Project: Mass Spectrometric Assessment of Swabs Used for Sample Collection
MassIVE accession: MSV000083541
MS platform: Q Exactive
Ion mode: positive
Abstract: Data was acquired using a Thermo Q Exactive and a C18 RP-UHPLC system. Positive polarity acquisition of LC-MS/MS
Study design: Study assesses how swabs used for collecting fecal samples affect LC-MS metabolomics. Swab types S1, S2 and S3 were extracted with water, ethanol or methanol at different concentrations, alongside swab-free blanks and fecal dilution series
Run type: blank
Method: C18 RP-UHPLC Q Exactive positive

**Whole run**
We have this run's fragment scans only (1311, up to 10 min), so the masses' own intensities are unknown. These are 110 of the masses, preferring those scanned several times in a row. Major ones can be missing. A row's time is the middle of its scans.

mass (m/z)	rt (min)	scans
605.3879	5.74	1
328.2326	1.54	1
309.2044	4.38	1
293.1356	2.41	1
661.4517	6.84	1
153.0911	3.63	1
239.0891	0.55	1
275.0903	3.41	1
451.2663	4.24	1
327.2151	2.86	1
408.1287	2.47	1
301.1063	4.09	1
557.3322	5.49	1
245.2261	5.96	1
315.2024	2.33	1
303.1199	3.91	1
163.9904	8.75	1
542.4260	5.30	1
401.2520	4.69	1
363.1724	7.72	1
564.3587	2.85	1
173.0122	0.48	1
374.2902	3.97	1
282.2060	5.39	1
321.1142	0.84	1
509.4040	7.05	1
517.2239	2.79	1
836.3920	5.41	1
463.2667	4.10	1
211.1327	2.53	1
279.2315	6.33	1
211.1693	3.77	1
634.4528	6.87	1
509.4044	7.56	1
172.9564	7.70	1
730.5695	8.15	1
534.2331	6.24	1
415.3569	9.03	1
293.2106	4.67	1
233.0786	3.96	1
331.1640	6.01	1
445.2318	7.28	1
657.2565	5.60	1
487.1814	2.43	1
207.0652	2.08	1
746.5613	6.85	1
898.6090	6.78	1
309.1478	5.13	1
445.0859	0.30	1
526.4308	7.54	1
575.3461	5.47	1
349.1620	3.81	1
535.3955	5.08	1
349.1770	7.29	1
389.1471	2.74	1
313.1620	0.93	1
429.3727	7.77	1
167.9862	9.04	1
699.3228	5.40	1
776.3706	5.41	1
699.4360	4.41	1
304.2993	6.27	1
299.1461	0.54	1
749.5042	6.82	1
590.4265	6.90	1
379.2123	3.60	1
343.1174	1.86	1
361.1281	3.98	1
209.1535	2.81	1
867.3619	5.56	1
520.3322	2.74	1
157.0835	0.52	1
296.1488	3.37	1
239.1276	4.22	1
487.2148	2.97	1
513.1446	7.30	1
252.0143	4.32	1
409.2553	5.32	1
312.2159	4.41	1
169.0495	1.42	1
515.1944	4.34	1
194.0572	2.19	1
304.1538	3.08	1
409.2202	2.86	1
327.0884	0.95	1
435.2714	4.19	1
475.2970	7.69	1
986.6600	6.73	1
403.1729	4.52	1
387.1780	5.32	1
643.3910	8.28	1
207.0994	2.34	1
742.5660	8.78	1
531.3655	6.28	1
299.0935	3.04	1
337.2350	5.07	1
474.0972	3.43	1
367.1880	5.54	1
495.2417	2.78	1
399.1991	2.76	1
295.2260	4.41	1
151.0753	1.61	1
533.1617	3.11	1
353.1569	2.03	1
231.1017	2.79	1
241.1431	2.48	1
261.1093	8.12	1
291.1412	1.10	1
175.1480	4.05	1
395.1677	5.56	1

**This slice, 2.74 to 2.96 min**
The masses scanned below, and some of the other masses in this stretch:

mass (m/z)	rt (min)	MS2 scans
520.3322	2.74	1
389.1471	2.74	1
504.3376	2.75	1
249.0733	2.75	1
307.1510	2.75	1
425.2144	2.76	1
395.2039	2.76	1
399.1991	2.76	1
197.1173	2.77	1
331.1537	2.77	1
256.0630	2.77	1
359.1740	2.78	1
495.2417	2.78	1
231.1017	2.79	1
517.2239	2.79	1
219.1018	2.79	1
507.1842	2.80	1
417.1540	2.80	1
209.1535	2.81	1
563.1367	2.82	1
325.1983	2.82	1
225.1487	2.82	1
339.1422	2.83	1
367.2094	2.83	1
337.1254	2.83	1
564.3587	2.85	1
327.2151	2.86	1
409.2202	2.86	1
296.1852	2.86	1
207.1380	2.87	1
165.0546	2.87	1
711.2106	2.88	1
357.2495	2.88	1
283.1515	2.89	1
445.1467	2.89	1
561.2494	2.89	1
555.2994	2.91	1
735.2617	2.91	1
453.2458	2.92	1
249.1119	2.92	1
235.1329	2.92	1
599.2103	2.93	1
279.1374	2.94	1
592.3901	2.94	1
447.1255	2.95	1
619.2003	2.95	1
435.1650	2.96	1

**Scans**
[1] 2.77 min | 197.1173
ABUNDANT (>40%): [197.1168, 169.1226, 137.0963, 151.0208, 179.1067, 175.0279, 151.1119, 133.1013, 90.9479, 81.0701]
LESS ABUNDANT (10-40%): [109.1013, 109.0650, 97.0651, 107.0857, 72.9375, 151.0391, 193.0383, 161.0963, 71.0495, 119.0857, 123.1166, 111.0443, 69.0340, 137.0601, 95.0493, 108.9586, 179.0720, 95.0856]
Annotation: Assigned product ions: 169.1226 C10H17O2+, 137.0963 C9H13O+. The ion is C11H17O3+.
Candidates for C11H16O3 [M+H]+, with the chance of each: Loliolide, CC1(C)CC(O)CC2(C)OC(=O)C=C12: 14% | 4-hydroxy-4,8,8-trimethyl-9-oxabicyclo[4.2.1]non-1-en-3-one, CC1(C)CC2CC(C)(O)C(=O)C=C1O2: 4% | 5-[(E)-3-oxobut-1-enyl]-5-propan-2-yloxolan-2-one, CC(=O)C=CC1(C(C)C)CCC(=O)O1: 4% | not listed: 78%

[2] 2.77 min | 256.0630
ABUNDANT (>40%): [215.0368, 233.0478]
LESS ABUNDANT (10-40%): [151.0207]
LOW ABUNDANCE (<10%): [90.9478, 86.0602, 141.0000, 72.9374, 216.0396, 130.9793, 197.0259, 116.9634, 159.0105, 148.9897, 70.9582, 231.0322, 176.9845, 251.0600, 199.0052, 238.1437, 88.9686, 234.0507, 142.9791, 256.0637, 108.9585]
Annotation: Likely iron adduct ion: FeC10H18NO3+.

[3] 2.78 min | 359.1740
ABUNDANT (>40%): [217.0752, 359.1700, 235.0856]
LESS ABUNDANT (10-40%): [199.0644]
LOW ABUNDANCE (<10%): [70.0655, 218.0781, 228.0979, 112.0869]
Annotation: Reads as metal adduct ion.

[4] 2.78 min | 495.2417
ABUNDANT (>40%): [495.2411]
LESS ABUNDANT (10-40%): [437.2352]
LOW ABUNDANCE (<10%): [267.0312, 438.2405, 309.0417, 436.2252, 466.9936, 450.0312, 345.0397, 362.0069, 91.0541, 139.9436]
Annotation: Ion formula probably C20H40NaO12+. A better scan would help confirm this.

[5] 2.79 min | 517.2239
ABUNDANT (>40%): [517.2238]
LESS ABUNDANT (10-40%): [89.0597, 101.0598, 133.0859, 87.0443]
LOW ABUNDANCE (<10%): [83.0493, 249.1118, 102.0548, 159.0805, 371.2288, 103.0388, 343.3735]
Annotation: Ion C22H38NaO12+, likely [M+Na]+ of C22H38O12; structure open. A better scan would help confirm this.

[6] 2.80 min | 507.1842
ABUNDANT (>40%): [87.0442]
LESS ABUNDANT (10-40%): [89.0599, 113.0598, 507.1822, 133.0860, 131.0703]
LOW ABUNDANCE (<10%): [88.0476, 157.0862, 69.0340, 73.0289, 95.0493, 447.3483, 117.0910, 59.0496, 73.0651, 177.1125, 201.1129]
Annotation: Fragments with one fitting formula: 133.0860 C6H13O3+, 131.0703 C6H11O3+, 113.0598 C6H9O2+, 89.0599 C4H9O2+, 87.0442 C4H7O2+. Formula candidates: C25H31O11+ 0.38; C23H32NaO11+ 0.11.

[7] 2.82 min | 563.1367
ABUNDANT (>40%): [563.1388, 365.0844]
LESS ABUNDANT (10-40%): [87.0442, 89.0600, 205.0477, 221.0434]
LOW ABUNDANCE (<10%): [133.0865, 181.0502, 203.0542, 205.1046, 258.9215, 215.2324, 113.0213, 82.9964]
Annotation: Tentatively COc1cc(C(=O)OCC2OC(Oc3c(OC)cc(C(=O)O)cc3OC)C(O)C(O)C2O)cc(OC)c1O or a related isomer (C24H28O14, [M+Na]+). Likely class: Tannins.

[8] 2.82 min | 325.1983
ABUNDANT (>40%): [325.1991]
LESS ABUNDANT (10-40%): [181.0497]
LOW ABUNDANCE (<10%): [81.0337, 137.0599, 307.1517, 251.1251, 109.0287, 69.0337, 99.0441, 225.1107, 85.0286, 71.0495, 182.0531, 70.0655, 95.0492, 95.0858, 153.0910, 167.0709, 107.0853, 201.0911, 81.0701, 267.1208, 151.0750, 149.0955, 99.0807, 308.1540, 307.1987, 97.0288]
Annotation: Fragments with one fitting formula: 109.0287 C6H5O2+, 99.0441 C5H7O2+, 81.0337 C5H5O+, 69.0337 C4H5O+.

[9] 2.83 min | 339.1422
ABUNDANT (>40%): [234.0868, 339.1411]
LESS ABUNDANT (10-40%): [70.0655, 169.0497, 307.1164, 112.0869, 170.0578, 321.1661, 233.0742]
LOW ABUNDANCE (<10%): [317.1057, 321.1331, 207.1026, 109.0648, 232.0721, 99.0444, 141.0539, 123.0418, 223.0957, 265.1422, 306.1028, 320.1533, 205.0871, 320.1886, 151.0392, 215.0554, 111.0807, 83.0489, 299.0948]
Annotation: Mass differences fit CH4O to 307.1164. Fragments with one fitting formula: 169.0497 C8H9O4+, 112.0869 C5H10N3+, 70.0655 C4H8N+.

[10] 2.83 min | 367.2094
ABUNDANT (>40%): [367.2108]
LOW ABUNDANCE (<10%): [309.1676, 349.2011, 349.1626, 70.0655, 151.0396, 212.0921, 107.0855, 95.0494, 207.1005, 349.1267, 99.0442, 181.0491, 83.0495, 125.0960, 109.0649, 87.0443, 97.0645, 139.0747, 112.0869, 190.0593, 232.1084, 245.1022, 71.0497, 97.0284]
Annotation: Fragments with one fitting formula: 107.0855 C8H11+, 99.0442 C5H7O2+, 95.0494 C6H7O+, 83.0495 C5H7O+, 70.0655 C4H8N+.

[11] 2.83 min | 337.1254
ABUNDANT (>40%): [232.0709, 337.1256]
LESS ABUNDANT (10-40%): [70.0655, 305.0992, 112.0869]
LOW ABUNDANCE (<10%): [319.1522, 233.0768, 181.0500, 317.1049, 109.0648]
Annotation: Mass differences fit CH4O to 305.0992. Fragments with one fitting formula: 112.0869 C5H10N3+, 70.0655 C4H8N+. Formula candidates: C13H17N6O5+ 0.51. The first would be C13H16N6O5 as [M+H]+.

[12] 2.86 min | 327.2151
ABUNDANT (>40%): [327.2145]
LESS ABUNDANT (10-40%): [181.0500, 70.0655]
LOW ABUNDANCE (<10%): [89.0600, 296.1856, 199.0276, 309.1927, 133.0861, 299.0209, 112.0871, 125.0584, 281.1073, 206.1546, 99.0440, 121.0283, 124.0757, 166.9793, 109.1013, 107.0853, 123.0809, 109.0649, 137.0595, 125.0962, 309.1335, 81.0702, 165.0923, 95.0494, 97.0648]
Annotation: Fragments with one fitting formula: 133.0861 C6H13O3+, 112.0871 C5H10N3+, 99.0440 C5H7O2+, 89.0600 C4H9O2+, 70.0655 C4H8N+.

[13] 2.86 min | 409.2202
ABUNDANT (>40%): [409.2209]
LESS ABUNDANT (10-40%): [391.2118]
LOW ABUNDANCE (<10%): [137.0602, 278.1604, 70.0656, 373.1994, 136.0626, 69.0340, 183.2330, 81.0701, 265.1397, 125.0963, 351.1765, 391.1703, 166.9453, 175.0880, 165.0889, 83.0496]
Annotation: Mass differences fit 2 H2O to 373.1994. Fragments with one fitting formula: 137.0602 C8H9O2+, 125.0963 C8H13O+, 81.0701 C6H9+, 70.0656 C4H8N+, 69.0340 C4H5O+.

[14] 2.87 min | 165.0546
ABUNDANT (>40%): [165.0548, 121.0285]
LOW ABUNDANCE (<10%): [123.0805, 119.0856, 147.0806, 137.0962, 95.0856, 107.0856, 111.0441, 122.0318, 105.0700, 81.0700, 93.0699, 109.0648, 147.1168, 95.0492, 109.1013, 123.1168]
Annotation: The ion is C9H9O3+.

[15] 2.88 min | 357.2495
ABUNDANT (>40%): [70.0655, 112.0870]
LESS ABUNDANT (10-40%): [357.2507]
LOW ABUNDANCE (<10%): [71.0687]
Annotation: Fragments with one fitting formula: 112.0870 C5H10N3+, 70.0655 C4H8N+. Formula candidates: C17H33N4O4+ 0.48.

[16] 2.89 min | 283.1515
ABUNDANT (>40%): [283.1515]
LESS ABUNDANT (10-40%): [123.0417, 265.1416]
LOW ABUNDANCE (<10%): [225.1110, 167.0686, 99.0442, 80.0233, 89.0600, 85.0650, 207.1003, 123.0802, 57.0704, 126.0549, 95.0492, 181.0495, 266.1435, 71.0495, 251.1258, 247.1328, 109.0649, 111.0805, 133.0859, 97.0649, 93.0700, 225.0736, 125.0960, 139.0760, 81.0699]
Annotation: Mass differences fit H2O to 265.1416. Fragments with one fitting formula: 99.0442 C5H7O2+, 89.0600 C4H9O2+, 85.0650 C5H9O+, 71.0495 C4H7O+, 57.0704 C4H9+. Formula candidates: C13H24NaO5+ 0.18.

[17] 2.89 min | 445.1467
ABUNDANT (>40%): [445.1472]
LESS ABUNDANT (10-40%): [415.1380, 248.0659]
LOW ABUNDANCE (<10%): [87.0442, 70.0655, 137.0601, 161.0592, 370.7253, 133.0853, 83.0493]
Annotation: Mass differences fit CH2O to 415.1380. Fragments with one fitting formula: 137.0601 C8H9O2+, 87.0442 C4H7O2+, 83.0493 C5H7O+, 70.0655 C4H8N+.

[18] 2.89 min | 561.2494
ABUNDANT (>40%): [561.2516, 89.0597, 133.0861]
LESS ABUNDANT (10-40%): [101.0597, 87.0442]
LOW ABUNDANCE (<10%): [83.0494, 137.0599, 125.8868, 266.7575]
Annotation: Fragments with one fitting formula: 133.0861 C6H13O3+, 101.0597 C5H9O2+, 89.0597 C4H9O2+, 87.0442 C4H7O2+, 83.0494 C5H7O+.

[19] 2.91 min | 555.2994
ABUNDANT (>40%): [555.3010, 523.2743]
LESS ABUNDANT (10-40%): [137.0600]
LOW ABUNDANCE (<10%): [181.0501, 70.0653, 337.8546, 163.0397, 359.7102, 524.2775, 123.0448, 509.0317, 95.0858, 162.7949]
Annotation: Mass differences fit CH4O to 523.2743. Fragments with one fitting formula: 137.0600 C8H9O2+, 123.0448 C7H7O2+, 95.0858 C7H11+, 70.0653 C4H8N+. Formula candidates: C25H47O13+ 0.47.

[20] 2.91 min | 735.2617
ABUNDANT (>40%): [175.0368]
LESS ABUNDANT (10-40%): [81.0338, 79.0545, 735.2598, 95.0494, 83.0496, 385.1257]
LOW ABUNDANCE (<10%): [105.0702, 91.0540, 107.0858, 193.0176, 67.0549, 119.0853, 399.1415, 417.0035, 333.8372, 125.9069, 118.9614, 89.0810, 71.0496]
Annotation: Fragments with one fitting formula: 105.0702 C8H9+, 95.0494 C6H7O+, 83.0496 C5H7O+, 81.0338 C5H5O+, 79.0545 C6H7+.

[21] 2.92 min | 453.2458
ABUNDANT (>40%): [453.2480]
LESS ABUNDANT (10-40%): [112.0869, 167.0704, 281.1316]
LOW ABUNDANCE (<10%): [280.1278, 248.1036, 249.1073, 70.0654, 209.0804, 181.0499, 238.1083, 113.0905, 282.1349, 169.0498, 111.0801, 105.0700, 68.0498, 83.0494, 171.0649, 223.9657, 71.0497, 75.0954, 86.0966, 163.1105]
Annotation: Fragments with one fitting formula: 169.0498 C8H9O4+, 112.0869 C5H10N3+, 105.0700 C8H9+, 70.0654 C4H8N+, 68.0498 C4H6N+.

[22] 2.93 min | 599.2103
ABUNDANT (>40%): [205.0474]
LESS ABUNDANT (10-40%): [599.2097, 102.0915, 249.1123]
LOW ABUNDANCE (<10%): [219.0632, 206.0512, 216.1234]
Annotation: Fragments: 249.1123 C14H17O4+, 205.0474 C9H10NaO4+. Ion C29H36NaO12+, likely [M+Na]+ of C29H36O12; structure open.

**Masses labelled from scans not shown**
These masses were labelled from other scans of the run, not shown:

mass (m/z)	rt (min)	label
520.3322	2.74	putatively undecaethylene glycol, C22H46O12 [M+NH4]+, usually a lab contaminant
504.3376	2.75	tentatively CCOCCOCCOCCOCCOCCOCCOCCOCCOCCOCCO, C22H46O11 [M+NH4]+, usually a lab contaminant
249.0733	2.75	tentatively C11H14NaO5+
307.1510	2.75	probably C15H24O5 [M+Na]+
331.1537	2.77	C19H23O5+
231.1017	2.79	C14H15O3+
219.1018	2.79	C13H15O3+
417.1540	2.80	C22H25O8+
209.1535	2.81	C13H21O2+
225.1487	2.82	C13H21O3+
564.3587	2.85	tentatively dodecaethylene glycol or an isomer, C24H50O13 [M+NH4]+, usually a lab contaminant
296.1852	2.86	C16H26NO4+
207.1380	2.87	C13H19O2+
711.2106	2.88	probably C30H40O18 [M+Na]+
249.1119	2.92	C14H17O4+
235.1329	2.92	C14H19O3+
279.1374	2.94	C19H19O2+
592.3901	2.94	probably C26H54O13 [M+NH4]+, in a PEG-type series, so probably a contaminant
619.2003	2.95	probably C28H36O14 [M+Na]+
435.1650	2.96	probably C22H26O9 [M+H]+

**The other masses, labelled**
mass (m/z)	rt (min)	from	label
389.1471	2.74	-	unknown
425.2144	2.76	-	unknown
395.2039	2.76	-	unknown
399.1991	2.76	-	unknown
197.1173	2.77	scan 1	C11H17O3+
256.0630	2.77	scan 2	probably an iron adduct ion
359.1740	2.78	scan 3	probably a metal adduct ion
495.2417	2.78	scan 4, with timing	tentatively C20H40NaO12+, though it may just be [M+H]+ of the molecule that gives 517.2239 (C22H38O12)
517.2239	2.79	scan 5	probably C22H38O12 [M+Na]+
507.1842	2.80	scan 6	unknown
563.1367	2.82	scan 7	tentatively COc1cc(C(=O)OCC2OC(Oc3c(OC)cc(C(=O)O)cc3OC)C(O)C(O)C2O)cc(OC)c1O or an isomer, C24H28O14 [M+Na]+
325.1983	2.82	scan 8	unknown
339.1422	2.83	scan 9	unknown
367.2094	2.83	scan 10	unknown
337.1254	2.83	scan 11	unknown
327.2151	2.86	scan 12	unknown
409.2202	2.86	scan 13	unknown
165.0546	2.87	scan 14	C9H9O3+
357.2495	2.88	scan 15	unknown
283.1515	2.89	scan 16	unknown
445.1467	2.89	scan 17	unknown
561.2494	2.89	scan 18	unknown
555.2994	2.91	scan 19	unknown
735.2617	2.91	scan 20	unknown
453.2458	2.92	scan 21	unknown
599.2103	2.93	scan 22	probably C29H36O12 [M+Na]+
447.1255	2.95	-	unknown